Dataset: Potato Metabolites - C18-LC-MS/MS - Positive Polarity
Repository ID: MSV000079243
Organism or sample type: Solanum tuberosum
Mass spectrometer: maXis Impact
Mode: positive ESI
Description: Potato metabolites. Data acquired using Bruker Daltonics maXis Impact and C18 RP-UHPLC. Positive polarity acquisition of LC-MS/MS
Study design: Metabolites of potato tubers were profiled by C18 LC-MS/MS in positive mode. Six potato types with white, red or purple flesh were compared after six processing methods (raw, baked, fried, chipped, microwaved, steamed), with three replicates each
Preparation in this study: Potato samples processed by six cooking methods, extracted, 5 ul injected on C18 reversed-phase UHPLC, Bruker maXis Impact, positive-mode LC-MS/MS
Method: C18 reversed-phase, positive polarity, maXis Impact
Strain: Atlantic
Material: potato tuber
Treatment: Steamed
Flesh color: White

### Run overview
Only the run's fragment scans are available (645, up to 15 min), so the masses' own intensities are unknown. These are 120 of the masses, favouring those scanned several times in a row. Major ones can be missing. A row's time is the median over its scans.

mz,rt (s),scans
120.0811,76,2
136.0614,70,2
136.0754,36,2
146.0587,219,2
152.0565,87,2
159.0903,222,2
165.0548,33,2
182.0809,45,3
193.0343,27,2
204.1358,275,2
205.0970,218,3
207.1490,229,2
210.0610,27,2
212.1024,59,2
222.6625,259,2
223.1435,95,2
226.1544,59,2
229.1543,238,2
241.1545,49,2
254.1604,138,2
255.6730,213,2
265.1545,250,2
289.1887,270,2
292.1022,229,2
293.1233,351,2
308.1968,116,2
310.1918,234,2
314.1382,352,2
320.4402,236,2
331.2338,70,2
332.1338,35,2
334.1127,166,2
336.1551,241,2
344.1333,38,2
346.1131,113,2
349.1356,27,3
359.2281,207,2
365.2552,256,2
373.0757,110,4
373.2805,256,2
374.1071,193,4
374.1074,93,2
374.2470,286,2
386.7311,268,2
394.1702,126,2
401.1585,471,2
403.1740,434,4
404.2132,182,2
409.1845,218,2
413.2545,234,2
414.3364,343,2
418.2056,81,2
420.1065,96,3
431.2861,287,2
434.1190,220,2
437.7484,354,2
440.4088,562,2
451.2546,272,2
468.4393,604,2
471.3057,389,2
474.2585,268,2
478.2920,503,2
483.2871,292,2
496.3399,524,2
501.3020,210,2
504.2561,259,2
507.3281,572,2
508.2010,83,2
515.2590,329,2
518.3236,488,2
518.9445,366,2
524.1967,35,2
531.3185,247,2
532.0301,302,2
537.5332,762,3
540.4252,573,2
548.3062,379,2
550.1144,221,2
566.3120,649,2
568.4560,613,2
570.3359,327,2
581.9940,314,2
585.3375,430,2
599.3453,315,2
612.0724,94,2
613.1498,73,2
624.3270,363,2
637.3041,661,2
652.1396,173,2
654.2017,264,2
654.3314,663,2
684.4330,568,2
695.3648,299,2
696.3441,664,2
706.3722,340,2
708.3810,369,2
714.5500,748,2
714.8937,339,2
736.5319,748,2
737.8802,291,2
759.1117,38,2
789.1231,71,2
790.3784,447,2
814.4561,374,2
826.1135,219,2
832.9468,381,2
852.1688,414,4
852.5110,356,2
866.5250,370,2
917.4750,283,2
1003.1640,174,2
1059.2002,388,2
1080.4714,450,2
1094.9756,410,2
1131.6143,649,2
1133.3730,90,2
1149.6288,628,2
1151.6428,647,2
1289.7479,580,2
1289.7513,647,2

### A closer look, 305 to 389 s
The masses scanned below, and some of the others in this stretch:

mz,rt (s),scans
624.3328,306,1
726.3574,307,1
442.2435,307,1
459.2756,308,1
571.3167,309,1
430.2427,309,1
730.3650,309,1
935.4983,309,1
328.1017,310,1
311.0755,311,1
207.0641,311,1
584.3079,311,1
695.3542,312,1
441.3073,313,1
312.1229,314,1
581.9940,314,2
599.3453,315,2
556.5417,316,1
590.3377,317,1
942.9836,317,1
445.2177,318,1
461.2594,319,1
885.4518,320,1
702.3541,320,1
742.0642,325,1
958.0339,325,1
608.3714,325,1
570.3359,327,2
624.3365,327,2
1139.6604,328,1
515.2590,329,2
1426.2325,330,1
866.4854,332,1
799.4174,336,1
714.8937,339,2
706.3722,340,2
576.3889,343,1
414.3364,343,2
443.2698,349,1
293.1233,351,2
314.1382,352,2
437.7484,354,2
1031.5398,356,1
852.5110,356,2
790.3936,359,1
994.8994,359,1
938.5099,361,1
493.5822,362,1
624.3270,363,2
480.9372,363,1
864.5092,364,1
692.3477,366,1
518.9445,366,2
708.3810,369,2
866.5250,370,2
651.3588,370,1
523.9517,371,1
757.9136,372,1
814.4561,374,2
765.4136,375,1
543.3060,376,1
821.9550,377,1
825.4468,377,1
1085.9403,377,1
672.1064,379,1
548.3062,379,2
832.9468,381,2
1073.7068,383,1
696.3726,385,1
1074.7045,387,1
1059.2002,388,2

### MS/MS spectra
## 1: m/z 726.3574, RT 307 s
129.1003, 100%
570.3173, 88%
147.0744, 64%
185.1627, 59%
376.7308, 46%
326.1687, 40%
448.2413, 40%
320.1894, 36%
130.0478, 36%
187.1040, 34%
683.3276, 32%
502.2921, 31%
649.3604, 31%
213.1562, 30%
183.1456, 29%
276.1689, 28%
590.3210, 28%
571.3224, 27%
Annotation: No formula scored well. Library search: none.

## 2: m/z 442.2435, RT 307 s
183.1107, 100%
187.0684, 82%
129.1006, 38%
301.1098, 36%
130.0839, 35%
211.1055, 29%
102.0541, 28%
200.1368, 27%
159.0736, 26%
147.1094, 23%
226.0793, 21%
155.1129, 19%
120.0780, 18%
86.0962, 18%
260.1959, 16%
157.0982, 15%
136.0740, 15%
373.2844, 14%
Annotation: Fragments with one fitting formula: 102.0541 C4H8NO2+, 86.0962 C5H12N+. No formula scored well. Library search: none.

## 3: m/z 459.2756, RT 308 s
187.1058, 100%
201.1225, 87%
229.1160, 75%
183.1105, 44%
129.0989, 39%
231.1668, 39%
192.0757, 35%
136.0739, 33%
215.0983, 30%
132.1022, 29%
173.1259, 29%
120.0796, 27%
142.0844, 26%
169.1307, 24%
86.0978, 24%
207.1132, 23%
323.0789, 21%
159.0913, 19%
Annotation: Fragments with one fitting formula: 159.0913 C10H11N2+, 132.1022 C6H14NO2+. No formula scored well. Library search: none.

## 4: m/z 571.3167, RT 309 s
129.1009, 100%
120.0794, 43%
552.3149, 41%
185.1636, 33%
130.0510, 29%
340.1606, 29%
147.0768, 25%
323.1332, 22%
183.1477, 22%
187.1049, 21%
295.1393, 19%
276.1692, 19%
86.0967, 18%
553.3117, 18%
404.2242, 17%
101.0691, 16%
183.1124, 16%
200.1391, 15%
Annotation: Fragments with one fitting formula: 86.0967 C5H12N+. No formula scored well. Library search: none.

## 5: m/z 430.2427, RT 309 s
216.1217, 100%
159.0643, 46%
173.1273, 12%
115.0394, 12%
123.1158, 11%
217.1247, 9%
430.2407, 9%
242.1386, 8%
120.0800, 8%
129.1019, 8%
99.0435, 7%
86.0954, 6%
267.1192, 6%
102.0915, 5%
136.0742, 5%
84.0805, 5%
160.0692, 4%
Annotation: [M+H]+ of C21H35NO8, probably COC(=O)CCC(=O)OCCN1C(C)(C)CC(OC(=O)CCC(=O)OC)CC1(C)C. Estimated probability 0.75.
Chance of each structure for C21H35NO8 [M+H]+:
COC(=O)CCC(=O)OCCN1C(C)(C)CC(OC(=O)CCC(=O)OC)CC1(C)C (0.75)
none of these (0.25)
Annotated peaks:
84.0805: C5H10N+ tetrahydropyridinium (piperidine type)
86.0954: C5H12N+
99.0435: C5H7O2+
102.0915: C5H12NO+
115.0394: C5H7O3+ (piece *C(=O)CCC(=O)OC)
123.1158: C9H15+
136.0742: C8H10NO+
159.0643: C7H11O4+ (piece *CCOC(=O)CCC(=O)OC)
216.1217: C10H18NO4+
242.1386: C12H20NO4+ loss of C9H16O4
430.2407: C21H36NO8+ (precursor)

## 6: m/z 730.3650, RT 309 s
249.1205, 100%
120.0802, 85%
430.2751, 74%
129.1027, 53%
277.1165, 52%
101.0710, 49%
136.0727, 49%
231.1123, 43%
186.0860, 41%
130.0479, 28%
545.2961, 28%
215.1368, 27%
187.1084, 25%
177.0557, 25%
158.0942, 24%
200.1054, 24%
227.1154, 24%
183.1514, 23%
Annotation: Fragments with one fitting formula: 101.0710 C4H9N2O+. No formula scored well. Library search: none.

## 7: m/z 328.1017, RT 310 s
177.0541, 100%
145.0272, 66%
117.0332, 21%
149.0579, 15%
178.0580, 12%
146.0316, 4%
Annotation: Ion formula probably C14H18NO8+. This scan alone may not settle the call. Estimated probability 0.83.
Chance of each structure for C14H14O8 [M+NH4]+:
COc1cc(C=CC(=O)OC(=O)C(O)CC(=O)O)ccc1O (0.11)
feruloyl malate, COc1cc(C=CC(=O)OC(CC(=O)O)C(=O)O)ccc1O (0.04)
none of these (0.85)
Annotated peaks:
117.0332: C8H5O+
145.0272: C9H5O2+ loss of C5H13NO6
177.0541: C10H9O3+ loss of C4H9NO5

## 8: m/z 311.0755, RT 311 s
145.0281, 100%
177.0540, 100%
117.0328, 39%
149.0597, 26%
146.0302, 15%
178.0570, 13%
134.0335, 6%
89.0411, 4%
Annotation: [M+H]+ of C14H14O8; best candidate, uncertain: feruloyl malate, COc1cc(C=CC(=O)OC(CC(=O)O)C(=O)O)ccc1O. Estimated probability 0.56.
Chance of each structure for C14H14O8 [M+H]+:
feruloyl malate, COc1cc(C=CC(=O)OC(CC(=O)O)C(=O)O)ccc1O (0.56)
none of these (0.44)
Annotated peaks:
117.0328: C8H5O+ loss of C6H10O7
145.0281: C9H5O2+ loss of C5H10O6
149.0597: C9H9O2+ loss of C5H6O6
177.0540: C10H9O3+ loss of C4H6O5

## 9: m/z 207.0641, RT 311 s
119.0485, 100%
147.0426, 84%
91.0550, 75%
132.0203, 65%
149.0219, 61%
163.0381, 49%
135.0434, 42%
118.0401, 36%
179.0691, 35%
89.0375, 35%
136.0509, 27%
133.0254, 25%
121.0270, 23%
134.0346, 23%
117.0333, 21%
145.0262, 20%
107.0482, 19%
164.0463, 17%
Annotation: [M+H-H2O]+ of C11H12O5, probably Sinapic acid, COc1cc(C=CC(=O)O)cc(OC)c1O. Estimated probability 0.73. Class: Cinnamic acids and derivatives.
Chance of each structure for C11H12O5 [M+H-H2O]+:
Sinapic acid, COc1cc(C=CC(=O)O)cc(OC)c1O (0.73)
none of these (0.27)
Annotated peaks:
89.0375: C7H5+ loss of C4H6O4
107.0482: C7H7O+ loss of C4H4O3
117.0333: C8H5O+ loss of C3H6O3
118.0401: C8H6O+•
119.0485: C8H7O+ loss of C3H4O3
121.0270: C7H5O2+ loss of C4H6O2
135.0434: C8H7O2+ loss of C3H4O2
136.0509: C8H8O2+•
147.0426: C9H7O2+ coumaroyl acylium
149.0219: C8H5O3+ loss of C3H6O
163.0381: C9H7O3+ caffeoyl acylium
164.0463: C9H8O3+•
179.0691: C10H11O3+ loss of CO

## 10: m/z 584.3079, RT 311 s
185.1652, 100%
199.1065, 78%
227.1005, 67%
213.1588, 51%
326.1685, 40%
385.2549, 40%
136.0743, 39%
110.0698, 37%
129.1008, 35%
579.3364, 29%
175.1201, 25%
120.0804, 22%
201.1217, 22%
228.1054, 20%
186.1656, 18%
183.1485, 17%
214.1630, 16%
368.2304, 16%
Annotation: No formula scored well. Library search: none.

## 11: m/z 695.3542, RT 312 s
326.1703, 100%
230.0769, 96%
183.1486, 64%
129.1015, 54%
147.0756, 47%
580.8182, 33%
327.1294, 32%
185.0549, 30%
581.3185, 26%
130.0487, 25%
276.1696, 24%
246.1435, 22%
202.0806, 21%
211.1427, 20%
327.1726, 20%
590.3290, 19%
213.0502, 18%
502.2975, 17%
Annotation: Fragments with one fitting formula: 147.0756 C5H11N2O3+, 130.0487 C5H8NO3+. No formula scored well. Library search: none.

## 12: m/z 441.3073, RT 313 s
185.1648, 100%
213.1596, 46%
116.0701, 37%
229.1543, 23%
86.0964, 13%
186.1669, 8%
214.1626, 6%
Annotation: Ion C22H41N4O5+, likely [M+H]+ of C22H40N4O5; structure open. Estimated probability 1.00.
Annotated peaks:
86.0964: C5H12N+
116.0701: C5H10NO2+
185.1648: C10H21N2O+
213.1596: C11H21N2O2+
229.1543: C11H21N2O3+

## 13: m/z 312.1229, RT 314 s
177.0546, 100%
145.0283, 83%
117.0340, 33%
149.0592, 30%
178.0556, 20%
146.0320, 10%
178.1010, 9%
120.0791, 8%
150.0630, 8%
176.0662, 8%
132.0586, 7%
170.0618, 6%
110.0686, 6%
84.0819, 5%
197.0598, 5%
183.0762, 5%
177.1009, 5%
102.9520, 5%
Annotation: Ion formula C18H18NO4+; adduct and structure open. Estimated probability 0.99. Class: Cinnamic acids and derivatives.
Annotated peaks:
117.0340: C8H5O+ loss of C10H13NO3
145.0283: C9H5O2+ loss of C9H13NO2
149.0592: C9H9O2+ loss of C9H9NO2
177.0546: C10H9O3+ loss of C8H9NO
197.0598: C13H9O2+ loss of C5H9NO2

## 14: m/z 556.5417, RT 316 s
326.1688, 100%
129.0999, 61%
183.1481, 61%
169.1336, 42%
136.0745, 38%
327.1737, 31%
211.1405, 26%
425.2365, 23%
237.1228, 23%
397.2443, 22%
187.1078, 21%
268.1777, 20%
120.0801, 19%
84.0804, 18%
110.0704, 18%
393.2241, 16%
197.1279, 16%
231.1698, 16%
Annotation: Fragments with one fitting formula: 169.1336 C9H17N2O+, 110.0704 C5H8N3+, 84.0804 C5H10N+. No formula scored well. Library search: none.

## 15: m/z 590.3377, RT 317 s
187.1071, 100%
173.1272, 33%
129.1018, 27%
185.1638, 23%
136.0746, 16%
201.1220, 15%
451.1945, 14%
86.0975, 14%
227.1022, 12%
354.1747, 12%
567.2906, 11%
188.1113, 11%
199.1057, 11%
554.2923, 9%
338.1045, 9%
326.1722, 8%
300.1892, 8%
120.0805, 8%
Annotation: No formula scored well. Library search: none.

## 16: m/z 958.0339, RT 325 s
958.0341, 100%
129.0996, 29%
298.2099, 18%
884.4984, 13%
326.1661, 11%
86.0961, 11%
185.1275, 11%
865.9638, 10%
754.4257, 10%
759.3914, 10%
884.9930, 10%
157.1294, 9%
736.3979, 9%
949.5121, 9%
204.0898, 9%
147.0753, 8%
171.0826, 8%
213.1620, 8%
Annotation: Fragments with one fitting formula: 147.0753 C5H11N2O3+, 86.0961 C5H12N+. No formula scored well. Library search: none.

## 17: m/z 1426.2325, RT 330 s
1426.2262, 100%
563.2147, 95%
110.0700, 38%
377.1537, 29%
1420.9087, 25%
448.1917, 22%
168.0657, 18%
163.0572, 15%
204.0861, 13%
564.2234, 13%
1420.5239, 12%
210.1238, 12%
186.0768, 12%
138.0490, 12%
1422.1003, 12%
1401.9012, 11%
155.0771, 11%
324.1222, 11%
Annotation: Fragments with one fitting formula: 168.0657 C8H10NO3+, 110.0700 C5H8N3+. No formula scored well. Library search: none.

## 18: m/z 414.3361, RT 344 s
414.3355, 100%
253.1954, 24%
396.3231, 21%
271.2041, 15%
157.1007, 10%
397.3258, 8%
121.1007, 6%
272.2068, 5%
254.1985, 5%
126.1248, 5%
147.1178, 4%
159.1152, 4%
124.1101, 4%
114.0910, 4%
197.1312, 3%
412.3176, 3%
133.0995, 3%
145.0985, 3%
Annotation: [M+H]+ of C27H43NO2. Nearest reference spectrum Solasodine, CC1CCC2(NC1)OC1CC3C4CC=C5CC(O)CCC5(C)C4CCC3(C)C1C2C; the fit is partial, so an isomer is as likely. (Lipids and lipid-like molecules / Steroids and steroid derivatives).
Annotated peaks:
114.0910: C6H12NO+
121.1007: C9H13+
157.1007: C12H13+
159.1152: C12H15+
197.1312: C15H17+
253.1954: C19H25+ loss of C8H19NO2
271.2041: C19H27O+ loss of C8H17NO
396.3231: C27H42NO+ loss of H2O
414.3355: C27H44NO2+ (precursor)

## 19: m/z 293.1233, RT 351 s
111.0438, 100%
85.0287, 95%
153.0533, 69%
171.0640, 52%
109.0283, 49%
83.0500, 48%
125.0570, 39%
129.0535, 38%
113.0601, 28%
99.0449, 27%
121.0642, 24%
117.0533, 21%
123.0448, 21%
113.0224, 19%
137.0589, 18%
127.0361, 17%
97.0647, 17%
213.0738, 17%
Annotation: Ion formula C12H21O8+; adduct and structure open. Estimated probability 1.00.
Annotated peaks:
85.0287: C4H5O2+
97.0647: C6H9O+ loss of C6H12O7
109.0283: C6H5O2+
111.0438: C6H7O2+ loss of C6H14O6
113.0224: C5H5O3+ loss of C7H16O5
113.0601: C6H9O2+ loss of C6H12O6
117.0533: C5H9O3+ loss of C7H12O5
121.0642: C8H9O+
129.0535: C6H9O3+ loss of C6H12O5
137.0589: C8H9O2+
153.0533: C8H9O3+
171.0640: C8H11O4+ loss of C4H10O4
213.0738: C10H13O5+

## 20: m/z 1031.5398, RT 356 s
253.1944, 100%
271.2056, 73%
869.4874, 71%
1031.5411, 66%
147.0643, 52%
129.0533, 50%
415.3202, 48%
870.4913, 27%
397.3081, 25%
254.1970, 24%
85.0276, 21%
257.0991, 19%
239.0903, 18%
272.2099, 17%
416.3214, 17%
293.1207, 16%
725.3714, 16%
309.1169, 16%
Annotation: Ion formula C51H83O21+; adduct and structure open. Estimated probability 1.00. Class: Steroids and steroid derivatives.
Annotated peaks:
85.0276: C4H5O2+
129.0533: C6H9O3+
147.0643: C6H11O4+
239.0903: C12H15O5+
253.1944: C19H25+
271.2056: C19H27O+
293.1207: C12H21O8+
309.1169: C12H21O9+
397.3081: C27H41O2+
415.3202: C27H43O3+
725.3714: C37H57O14+
869.4874: C45H73O16+ loss of C6H10O5
1031.5411: C51H83O21+ (precursor)

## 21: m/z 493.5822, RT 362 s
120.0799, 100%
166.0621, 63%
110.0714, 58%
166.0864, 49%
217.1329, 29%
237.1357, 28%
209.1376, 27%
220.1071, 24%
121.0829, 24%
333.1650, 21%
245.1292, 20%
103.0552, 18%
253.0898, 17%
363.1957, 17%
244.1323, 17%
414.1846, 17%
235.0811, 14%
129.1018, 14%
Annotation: Fragments with one fitting formula: 166.0864 C9H12NO2+. No formula scored well. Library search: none.

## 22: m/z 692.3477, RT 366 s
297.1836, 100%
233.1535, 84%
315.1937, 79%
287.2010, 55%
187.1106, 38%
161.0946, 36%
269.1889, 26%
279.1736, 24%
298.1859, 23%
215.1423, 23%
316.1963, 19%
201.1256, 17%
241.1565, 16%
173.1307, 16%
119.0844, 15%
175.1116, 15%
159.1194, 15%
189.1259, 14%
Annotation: Ion C32H54NO15+, likely [M+NH4]+ of C32H50O15; structure open. Estimated probability 0.96. Class: Prenol lipids.
Annotated peaks:
119.0844: C9H11+
161.0946: C11H13O+
175.1116: C12H15O+
187.1106: C13H15O+
189.1259: C13H17O+
201.1256: C14H17O+
215.1423: C15H19O+
233.1535: C15H21O2+
241.1565: C17H21O+
269.1889: C19H25O+
279.1736: C20H23O+
297.1836: C20H25O2+
315.1937: C20H27O3+

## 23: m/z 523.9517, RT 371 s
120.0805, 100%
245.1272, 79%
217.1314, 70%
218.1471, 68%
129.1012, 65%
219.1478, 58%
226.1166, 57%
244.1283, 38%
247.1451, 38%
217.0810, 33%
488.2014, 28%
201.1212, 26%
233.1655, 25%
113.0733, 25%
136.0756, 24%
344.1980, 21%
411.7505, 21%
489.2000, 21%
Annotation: Fragments with one fitting formula: 136.0756 C8H10NO+. No formula scored well. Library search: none.

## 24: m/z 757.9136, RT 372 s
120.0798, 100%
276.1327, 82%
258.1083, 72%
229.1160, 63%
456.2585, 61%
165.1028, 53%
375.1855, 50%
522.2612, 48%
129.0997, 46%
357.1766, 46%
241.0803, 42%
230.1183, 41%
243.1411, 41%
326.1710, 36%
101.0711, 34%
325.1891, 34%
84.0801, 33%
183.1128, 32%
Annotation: Fragments with one fitting formula: 101.0711 C4H9N2O+, 84.0801 C5H10N+. No formula scored well. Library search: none.

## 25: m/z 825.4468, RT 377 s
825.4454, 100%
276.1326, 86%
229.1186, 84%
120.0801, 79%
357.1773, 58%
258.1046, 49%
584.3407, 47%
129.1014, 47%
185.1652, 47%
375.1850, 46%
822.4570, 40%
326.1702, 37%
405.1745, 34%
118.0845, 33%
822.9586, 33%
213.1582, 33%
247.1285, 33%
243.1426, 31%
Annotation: No formula scored well. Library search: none.

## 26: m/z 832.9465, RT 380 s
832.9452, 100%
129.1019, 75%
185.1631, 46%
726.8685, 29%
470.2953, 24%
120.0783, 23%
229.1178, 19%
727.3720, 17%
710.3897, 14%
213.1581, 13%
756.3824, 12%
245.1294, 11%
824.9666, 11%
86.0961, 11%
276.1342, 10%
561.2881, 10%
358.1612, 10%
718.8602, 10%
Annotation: Fragments with one fitting formula: 86.0961 C5H12N+. No formula scored well. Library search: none.

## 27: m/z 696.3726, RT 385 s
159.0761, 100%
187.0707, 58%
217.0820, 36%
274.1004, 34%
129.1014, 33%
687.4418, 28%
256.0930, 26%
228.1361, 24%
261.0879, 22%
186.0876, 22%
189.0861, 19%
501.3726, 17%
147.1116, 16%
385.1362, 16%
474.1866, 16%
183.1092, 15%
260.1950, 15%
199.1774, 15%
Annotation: Fragments with one fitting formula: 147.1116 C6H15N2O2+. No formula scored well. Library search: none.

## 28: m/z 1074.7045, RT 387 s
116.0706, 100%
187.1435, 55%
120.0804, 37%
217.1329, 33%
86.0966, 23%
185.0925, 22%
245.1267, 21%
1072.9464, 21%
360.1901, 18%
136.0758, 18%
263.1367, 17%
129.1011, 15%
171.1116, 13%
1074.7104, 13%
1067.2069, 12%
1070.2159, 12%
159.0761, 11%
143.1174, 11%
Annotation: Fragments with one fitting formula: 143.1174 C7H15N2O+, 136.0758 C8H10NO+, 116.0706 C5H10NO2+, 86.0966 C5H12N+. No formula scored well. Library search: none.

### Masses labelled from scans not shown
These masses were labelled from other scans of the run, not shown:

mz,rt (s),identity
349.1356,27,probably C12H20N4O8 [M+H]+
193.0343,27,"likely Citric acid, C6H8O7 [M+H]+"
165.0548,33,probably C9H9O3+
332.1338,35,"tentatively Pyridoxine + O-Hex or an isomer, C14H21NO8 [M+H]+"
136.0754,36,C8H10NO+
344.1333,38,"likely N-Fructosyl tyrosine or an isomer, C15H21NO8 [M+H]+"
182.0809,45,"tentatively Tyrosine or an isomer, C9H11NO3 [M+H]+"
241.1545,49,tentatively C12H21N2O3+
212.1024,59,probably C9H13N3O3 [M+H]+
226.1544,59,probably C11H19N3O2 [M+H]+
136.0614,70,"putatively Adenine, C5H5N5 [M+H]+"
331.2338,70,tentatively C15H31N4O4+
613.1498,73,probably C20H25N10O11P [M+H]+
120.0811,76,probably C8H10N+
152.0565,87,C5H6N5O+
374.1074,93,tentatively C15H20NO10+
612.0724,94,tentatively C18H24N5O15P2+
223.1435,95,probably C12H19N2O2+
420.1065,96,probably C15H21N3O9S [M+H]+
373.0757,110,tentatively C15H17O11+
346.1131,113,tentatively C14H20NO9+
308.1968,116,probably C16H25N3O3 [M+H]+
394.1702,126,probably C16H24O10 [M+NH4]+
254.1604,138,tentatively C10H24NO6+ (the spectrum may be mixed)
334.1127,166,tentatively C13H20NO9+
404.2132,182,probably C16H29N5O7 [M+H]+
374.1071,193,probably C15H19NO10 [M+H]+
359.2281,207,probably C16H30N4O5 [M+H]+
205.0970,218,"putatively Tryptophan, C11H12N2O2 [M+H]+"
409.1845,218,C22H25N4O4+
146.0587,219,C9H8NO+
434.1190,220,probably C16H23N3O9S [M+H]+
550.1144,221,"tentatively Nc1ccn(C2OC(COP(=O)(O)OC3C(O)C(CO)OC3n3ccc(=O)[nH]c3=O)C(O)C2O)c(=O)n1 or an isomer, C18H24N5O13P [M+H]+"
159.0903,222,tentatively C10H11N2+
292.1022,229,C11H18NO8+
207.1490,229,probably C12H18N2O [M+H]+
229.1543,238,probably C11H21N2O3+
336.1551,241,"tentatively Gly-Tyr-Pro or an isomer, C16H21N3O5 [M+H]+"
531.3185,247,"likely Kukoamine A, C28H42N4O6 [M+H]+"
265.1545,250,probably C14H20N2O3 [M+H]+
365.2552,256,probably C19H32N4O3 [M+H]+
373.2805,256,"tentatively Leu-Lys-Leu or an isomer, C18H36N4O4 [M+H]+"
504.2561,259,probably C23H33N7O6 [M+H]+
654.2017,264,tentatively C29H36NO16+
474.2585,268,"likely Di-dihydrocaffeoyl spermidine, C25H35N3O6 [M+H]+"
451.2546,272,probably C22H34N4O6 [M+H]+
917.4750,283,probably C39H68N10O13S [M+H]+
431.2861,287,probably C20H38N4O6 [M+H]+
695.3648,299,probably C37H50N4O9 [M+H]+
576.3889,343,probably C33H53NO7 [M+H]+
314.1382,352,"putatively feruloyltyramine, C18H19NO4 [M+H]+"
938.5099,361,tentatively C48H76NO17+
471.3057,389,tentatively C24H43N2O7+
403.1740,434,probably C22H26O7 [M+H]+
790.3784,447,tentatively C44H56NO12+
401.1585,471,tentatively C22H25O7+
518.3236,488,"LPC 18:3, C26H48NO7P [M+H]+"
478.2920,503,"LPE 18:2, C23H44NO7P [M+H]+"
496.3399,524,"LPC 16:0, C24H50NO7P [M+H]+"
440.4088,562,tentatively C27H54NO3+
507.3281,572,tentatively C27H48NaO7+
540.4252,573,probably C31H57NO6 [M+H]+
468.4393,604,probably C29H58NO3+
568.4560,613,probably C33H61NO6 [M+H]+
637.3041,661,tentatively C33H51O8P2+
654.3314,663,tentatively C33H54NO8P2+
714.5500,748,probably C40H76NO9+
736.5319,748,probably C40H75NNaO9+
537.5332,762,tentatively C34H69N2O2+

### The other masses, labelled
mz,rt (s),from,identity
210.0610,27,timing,probably [M+NH4]+ of the molecule that gives 193.0343 (likely Citric acid)
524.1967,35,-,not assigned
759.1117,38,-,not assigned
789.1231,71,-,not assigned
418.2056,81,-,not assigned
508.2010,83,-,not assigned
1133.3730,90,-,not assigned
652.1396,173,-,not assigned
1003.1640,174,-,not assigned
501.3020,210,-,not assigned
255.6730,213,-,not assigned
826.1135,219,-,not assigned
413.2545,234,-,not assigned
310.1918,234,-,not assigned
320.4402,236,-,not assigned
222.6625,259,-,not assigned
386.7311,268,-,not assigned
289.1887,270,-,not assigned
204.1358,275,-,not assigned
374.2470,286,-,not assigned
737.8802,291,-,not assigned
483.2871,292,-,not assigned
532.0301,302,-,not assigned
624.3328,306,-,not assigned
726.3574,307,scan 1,not assigned
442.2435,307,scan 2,not assigned
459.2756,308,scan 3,not assigned
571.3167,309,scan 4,not assigned
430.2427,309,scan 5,"likely COC(=O)CCC(=O)OCCN1C(C)(C)CC(OC(=O)CCC(=O)OC)CC1(C)C, C21H35NO8 [M+H]+, usually a lab contaminant"
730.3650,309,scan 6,not assigned
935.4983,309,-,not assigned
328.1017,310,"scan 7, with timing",probably [M+NH4]+ of the molecule that gives 311.0755 (tentatively feruloyl malate)
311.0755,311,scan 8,"tentatively feruloyl malate, C14H14O8 [M+H]+"
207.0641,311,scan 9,"likely Sinapic acid, C11H12O5 [M+H-H2O]+"
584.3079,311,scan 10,not assigned
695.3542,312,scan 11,not assigned
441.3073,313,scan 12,probably C22H40N4O5 [M+H]+
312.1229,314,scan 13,C18H18NO4+
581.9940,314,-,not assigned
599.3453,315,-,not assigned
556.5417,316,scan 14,not assigned
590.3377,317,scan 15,not assigned
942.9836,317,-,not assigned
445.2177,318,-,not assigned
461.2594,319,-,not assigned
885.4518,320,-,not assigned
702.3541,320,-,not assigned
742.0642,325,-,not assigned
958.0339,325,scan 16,not assigned
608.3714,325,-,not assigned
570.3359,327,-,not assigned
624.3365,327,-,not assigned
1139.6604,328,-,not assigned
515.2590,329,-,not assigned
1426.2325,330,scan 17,not assigned
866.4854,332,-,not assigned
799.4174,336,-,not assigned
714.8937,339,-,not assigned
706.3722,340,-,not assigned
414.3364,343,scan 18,"tentatively Solasodine or an isomer, C27H43NO2 [M+H]+"
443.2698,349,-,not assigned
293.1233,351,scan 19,C12H21O8+
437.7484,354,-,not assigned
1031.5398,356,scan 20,C51H83O21+
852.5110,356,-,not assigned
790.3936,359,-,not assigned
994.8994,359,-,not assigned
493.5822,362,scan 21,not assigned
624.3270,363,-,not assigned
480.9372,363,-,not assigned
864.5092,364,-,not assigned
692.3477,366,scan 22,probably C32H50O15 [M+NH4]+
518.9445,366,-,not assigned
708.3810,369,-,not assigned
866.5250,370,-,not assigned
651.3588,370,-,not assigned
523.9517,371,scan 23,not assigned
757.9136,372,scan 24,not assigned
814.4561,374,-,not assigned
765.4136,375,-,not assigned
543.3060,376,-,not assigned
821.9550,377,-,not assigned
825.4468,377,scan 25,not assigned
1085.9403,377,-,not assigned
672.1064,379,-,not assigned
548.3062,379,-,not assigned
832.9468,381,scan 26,not assigned
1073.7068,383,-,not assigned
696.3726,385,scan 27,not assigned
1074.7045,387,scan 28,not assigned
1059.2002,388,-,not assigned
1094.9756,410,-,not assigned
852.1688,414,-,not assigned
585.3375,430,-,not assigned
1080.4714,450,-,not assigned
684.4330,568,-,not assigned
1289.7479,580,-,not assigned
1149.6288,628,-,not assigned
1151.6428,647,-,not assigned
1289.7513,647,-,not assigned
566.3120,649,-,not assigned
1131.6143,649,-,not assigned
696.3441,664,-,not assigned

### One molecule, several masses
- At 27 s, 2 masses probably come from one molecule, likely Citric acid (C6H8O7): 193.0343 [M+H]+ and 210.0610 [M+NH4]+.
- At 311 s, 2 masses probably come from one molecule, tentatively feruloyl malate (C14H14O8): 311.0755 [M+H]+ and 328.1017 [M+NH4]+.